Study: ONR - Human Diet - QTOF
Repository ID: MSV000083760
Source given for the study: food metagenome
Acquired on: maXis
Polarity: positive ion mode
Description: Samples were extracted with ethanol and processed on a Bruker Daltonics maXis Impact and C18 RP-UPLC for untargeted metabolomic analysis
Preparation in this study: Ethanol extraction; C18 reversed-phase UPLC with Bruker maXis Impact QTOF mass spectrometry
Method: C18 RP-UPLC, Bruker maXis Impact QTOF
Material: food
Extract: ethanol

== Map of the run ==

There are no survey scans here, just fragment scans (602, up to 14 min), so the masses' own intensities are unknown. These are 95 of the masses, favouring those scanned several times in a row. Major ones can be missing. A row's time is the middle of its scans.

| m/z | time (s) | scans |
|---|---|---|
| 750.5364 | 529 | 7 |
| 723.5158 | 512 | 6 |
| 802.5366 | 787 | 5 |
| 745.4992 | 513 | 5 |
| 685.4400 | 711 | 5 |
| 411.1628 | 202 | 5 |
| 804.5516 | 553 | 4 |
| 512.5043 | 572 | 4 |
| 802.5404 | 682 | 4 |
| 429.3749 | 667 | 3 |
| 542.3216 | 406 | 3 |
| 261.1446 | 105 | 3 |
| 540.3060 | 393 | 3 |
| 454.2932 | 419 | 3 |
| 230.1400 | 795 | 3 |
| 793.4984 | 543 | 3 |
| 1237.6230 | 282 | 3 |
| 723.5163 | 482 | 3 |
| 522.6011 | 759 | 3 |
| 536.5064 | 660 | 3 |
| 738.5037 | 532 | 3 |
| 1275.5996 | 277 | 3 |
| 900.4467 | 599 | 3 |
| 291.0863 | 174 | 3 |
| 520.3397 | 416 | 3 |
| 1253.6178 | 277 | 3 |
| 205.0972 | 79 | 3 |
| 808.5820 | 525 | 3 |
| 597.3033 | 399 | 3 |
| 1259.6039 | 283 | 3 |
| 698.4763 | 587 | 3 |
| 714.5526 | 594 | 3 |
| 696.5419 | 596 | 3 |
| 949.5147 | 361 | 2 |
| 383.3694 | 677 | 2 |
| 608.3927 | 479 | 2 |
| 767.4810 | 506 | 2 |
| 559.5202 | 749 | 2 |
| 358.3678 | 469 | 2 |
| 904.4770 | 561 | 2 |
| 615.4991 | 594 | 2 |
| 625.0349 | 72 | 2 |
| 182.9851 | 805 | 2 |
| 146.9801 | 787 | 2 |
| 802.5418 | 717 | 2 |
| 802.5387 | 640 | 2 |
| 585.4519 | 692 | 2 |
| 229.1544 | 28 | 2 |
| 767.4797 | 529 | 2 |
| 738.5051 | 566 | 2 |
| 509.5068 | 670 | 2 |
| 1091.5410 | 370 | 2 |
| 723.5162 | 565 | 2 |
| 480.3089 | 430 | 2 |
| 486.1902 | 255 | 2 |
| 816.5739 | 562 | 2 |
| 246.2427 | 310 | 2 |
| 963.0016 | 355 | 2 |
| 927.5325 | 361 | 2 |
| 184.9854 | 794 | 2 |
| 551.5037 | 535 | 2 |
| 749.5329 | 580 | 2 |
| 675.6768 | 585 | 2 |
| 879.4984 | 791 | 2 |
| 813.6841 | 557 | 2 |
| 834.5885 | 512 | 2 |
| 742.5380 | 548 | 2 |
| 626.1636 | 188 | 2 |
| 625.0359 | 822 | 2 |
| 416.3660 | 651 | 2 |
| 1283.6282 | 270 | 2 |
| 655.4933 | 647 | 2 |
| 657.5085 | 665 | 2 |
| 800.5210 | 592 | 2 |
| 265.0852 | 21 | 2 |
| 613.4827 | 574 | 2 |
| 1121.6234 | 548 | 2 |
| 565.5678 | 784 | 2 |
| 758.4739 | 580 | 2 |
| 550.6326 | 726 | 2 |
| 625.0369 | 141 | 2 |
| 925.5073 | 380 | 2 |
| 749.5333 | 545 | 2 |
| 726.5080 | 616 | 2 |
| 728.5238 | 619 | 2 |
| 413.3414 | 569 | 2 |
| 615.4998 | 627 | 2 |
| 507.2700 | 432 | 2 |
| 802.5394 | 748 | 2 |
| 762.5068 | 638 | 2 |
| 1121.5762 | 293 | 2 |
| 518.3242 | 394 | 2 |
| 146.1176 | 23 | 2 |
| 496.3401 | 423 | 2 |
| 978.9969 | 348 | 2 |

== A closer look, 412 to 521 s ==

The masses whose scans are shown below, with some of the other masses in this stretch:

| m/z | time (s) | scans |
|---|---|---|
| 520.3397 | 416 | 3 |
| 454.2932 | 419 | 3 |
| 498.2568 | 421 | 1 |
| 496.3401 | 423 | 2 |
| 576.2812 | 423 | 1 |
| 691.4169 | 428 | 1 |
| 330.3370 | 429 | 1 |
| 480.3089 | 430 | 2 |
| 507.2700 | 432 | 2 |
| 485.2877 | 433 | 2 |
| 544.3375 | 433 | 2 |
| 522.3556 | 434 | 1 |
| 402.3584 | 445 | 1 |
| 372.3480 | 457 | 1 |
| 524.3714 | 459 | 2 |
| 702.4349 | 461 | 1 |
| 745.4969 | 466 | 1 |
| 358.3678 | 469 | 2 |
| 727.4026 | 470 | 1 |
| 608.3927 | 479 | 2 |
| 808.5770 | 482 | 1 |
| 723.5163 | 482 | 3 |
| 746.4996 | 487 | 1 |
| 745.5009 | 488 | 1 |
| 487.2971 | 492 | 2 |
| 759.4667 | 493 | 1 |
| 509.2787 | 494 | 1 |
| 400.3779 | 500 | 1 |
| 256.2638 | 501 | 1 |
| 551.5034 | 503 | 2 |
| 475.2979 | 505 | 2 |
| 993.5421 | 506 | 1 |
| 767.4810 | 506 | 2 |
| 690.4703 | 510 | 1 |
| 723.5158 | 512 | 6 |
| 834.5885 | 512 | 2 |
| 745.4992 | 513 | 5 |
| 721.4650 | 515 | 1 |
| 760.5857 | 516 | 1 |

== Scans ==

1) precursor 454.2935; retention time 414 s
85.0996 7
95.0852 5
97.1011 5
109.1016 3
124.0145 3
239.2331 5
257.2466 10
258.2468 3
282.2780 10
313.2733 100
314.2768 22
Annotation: Lipid: LPE 16:0 (C21H44NO7P, [M+H]+).
Peak formulas, by exact mass: 313.2733 C19H37O3+; 97.1011 C7H13+; 95.0852 C7H11+

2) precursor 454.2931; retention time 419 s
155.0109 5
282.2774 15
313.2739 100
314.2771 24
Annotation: Fragments are those of a lysophosphatidylethanolamine. Mass fits LPE 16:0, C21H44NO7P, as [M+H]+.
Peak formulas, by exact mass: 313.2739 C19H37O3+; 155.0109 C3H8O5P+

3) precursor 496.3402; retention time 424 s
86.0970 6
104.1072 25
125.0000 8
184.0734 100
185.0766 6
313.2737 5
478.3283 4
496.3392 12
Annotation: Level 3: LPC 16:0 | C24H50NO7P | [M+H]+.
Peak formulas, by exact mass: 496.3392 precursor; 478.3283 C24H49NO6P+ (loss of H2O); 313.2737 C19H37O3+; 184.0734 C5H15NO4P+; 125.0000 C2H6O4P+; 104.1072 C5H14NO+; 86.0970 C5H12N+

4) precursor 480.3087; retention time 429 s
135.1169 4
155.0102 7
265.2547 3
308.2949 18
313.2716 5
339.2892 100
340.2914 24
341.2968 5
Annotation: LPE 18:1, C23H46NO7P, [M+H]+; lysophosphatidylethanolamine by its class-specific fragments.
Peak formulas, by exact mass: 339.2892 C21H39O3+; 308.2949 C20H38NO+; 155.0102 C3H8O5P+

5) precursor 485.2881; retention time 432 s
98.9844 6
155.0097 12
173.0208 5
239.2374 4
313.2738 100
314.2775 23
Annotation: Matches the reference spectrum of LPG 16:0: C22H45O9P, ion [M+H]+.
Peak formulas, by exact mass: 313.2738 C19H37O3+; 239.2374 C16H31O+; 173.0208 C3H10O6P+; 155.0097 C3H8O5P+

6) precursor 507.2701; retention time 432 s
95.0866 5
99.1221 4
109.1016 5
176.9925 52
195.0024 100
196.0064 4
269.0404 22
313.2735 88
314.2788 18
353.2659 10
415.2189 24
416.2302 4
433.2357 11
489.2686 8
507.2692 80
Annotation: Elutes with scan 5, and together they fit one molecule, C22H45O9P, as [M+H]+ there and [M+Na]+ here. [M+Na]+ of LPG 16:0, C22H45O9P. (p = 0.91).
Peak formulas, by exact mass: 507.2692 precursor; 433.2357 C21H38O7P+; 353.2659 C19H38NaO4+; 313.2735 C19H37O3+; 269.0404 C6H15NaO8P+; 195.0024 C3H9NaO6P+; 176.9925 C3H7NaO5P+; 109.1016 C8H13+; 95.0866 C7H11+

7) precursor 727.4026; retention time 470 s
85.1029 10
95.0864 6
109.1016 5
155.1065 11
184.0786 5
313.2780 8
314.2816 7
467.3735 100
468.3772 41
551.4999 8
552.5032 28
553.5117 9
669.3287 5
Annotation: A weak lead: PI 25:1;O, C34H63O14P, [M+H]+. This ion alone may not settle the call. (p = 0.74).
Peak formulas, by exact mass: 467.3735 C28H51O5+; 155.1065 C9H15O2+; 109.1016 C8H13+; 95.0864 C7H11+

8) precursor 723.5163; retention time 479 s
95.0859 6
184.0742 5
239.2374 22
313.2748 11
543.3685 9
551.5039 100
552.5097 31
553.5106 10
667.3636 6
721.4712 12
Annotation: Best ion formula, uncertain: C38H76O10P+.
Peak formulas, by exact mass: 551.5039 C35H67O4+; 543.3685 C26H56O9P+; 313.2748 C19H37O3+; 239.2374 C16H31O+; 95.0859 C7H11+

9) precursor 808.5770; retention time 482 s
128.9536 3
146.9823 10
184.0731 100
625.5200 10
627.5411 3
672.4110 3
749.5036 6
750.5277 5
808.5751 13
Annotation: Probably PC 38:6, C46H80NO8P, as [M+H]+. The selected precursor is its M+2 isotope peak. (p = 0.76)

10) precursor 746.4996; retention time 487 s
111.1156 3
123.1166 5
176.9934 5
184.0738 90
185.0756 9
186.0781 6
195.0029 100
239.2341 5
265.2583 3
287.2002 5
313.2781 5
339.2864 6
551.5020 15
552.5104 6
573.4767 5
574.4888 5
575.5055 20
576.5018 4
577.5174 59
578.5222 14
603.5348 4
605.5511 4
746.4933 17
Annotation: Best ion formula, uncertain: C39H73NO10P+. A better scan would help confirm this.

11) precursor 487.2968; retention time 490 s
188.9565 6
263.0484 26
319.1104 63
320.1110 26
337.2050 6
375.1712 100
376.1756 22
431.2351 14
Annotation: Tentatively CC(C)(C)c1cc2c(c(C(C)(C)C)c1)OP(=O)(O)Oc1c(cc(C(C)(C)C)cc1C(C)(C)C)C2 (C29H43O4P, [M+H]+). (p = 0.53). Likely class: Organic phosphoric acids and derivatives.
Peak formulas, by exact mass: 431.2351 C25H36O4P+ (loss of C4H8); 375.1712 C21H28O4P+; 319.1104 C17H20O4P+
Chance of each structure for C29H43O4P [M+H]+: CC(C)(C)c1cc2c(c(C(C)(C)C)c1)OP(=O)(O)Oc1c(cc(C(C)(C)C)cc1C(C)(C)C)C2 53%; CC(C)(C)c1ccc2c(C(C)(C)C)c1Cc1c(C(C)(C)C)ccc(c1C(C)(C)C)OP(=O)(O)O2 4%; COP1(=O)Oc2c(cc(C(C)(C)C)cc2C(C)(C)C)-c2cc(C(C)(C)C)cc(C(C)(C)C)c2O1 4%; CC(C)(C)c1cc2c(c(C(C)(C)C)c1)Cc1c(cc(C(C)(C)C)cc1C(C)(C)C)OP(=O)(O)O2 4%; something else 35%

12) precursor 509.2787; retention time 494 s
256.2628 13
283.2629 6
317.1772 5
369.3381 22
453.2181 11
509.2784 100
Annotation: Comes out with scan 11, and together they fit one molecule, C29H43O4P, as [M+H]+ there and [M+Na]+ here. The ion is then C29H43NaO4P+.

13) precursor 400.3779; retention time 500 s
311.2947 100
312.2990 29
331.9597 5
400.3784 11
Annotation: Ion formula C24H50NO3+; adduct and structure open. (p = 0.92).
Peak formulas, by exact mass: 400.3784 precursor; 311.2947 C20H39O2+ (loss of C4H11NO)

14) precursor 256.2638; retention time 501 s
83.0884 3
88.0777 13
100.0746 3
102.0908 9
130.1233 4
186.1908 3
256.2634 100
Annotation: Ion formula C16H34NO+; adduct and structure open. A better scan would help confirm this.

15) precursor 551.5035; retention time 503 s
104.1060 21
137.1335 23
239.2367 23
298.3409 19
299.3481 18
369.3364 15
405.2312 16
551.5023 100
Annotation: Ion formula C35H67O4+; adduct and structure open.

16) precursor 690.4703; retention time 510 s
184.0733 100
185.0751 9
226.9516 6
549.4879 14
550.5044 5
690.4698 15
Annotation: Probably PS O-30:2, C36H68NO9P, as [M+H]+. (p = 0.84).
Peak formulas, by exact mass: 690.4698 precursor; 549.4879 C35H65O4+; 184.0733 C5H15NO4P+

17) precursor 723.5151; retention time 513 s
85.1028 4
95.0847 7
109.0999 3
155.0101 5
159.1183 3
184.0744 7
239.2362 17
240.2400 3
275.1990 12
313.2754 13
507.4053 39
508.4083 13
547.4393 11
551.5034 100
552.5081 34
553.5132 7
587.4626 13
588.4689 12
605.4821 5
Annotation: Best ion formula, uncertain: C38H76O10P+. This ion alone may not settle the call.

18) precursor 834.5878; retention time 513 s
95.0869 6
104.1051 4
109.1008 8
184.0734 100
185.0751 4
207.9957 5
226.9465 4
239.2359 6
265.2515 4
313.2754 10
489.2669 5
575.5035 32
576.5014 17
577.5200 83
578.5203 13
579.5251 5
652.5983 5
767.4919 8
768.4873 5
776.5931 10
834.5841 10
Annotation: A weak lead: PC 36:2;O3, C44H84NO11P, [M+H]+. A better scan would help confirm this. (p = 0.70).
Peak formulas, by exact mass: 834.5841 precursor; 577.5200 C37H69O4+; 576.5014 C36H66NO4+; 575.5035 C37H67O4+; 313.2754 C19H37O3+; 184.0734 C5H15NO4P+; 109.1008 C8H13+

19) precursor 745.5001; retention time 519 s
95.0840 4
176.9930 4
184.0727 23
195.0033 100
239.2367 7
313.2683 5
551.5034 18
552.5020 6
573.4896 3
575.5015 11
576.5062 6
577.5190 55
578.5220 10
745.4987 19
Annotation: [M+Na]+ of C38H75O10P. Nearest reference: PG 32:0; the fit is partial.
Peak formulas, by exact mass: 745.4987 precursor; 575.5015 C35H68NaO4+; 573.4896 C37H65O4+; 239.2367 C16H31O+; 195.0033 C3H9NaO6P+; 176.9930 C3H7NaO5P+

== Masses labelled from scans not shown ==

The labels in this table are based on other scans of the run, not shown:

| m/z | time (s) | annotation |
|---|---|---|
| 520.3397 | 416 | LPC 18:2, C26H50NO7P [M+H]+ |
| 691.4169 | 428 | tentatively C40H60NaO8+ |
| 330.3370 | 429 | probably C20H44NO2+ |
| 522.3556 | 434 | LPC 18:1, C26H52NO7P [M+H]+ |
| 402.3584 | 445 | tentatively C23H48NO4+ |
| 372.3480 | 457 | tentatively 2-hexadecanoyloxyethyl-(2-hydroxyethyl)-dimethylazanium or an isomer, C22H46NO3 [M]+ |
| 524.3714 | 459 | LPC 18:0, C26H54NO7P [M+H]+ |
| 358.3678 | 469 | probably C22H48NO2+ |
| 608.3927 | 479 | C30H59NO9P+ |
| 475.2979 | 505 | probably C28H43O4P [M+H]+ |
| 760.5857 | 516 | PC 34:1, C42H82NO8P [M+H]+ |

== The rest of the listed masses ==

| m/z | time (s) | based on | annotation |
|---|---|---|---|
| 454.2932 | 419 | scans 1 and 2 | LPE 16:0, C21H44NO7P [M+H]+ |
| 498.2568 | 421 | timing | probably [M+2Na-H]+ of the molecule that gives 454.2932 (LPE 16:0) |
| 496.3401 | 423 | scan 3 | LPC 16:0, C24H50NO7P [M+H]+ |
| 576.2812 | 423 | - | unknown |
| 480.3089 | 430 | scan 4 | LPE 18:1, C23H46NO7P [M+H]+ |
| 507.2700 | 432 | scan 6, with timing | probably [M+Na]+ of the molecule that gives 485.2877 (putatively LPG 16:0) |
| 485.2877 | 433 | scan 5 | putatively LPG 16:0, C22H45O9P [M+H]+ |
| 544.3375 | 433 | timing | probably [M+Na]+ of the molecule that gives 522.3556 (LPC 18:1) |
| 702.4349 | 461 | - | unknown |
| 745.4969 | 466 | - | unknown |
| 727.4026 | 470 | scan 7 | tentatively PI 25:1;O, C34H63O14P [M+H]+ |
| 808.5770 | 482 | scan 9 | perhaps an isotope peak of C46H81NO8P+ |
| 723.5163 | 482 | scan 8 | tentatively C38H76O10P+ |
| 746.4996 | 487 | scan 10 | tentatively C39H73NO10P+ |
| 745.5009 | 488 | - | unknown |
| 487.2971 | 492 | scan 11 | tentatively CC(C)(C)c1cc2c(c(C(C)(C)C)c1)OP(=O)(O)Oc1c(cc(C(C)(C)C)cc1C(C)(C)C)C2, C29H43O4P [M+H]+, usually a lab contaminant |
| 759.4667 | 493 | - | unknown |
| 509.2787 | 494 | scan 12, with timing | probably [M+Na]+ of the molecule that gives 487.2971 (C29H43O4P), usually a lab contaminant |
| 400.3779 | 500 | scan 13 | C24H50NO3+ |
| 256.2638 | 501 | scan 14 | probably C16H34NO+ |
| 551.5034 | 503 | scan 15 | probably C35H67O4+ |
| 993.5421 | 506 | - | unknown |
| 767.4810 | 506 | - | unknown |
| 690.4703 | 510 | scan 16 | likely PS O-30:2, C36H68NO9P [M+H]+ |
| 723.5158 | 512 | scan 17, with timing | probably [M+H]+ of the molecule that gives 745.4992 (tentatively PG 32:0 or an isomer) |
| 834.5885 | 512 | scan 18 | tentatively PC 36:2;O3, C44H84NO11P [M+H]+ |
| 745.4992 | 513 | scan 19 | tentatively PG 32:0 or an isomer, C38H75O10P [M+Na]+ |
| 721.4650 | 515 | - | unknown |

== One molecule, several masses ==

- At 419 s, 2 masses probably come from one molecule, LPE 16:0 (C21H44NO7P): 454.2932 [M+H]+ and 498.2568 [M+2Na-H]+.
- At 433 s, 2 masses probably come from one molecule, putatively LPG 16:0 (C22H45O9P): 485.2877 [M+H]+ and 507.2700 [M+Na]+.
- At 434 s, 2 masses probably come from one molecule, LPC 18:1 (C26H52NO7P): 522.3556 [M+H]+ and 544.3375 [M+Na]+.
- At 492 s, 2 masses probably come from one molecule, tentatively CC(C)(C)c1cc2c(c(C(C)(C)C)c1)OP(=O)(O)Oc1c(cc(C(C)(C)C)cc1C(C)(C)C)C2 (C29H43O4P), usually a lab contaminant: 487.2971 [M+H]+ and 509.2787 [M+Na]+.
- At 513 s, 2 masses probably come from one molecule, tentatively PG 32:0 or an isomer (C38H75O10P): 745.4992 [M+Na]+ and 723.5158 [M+H]+.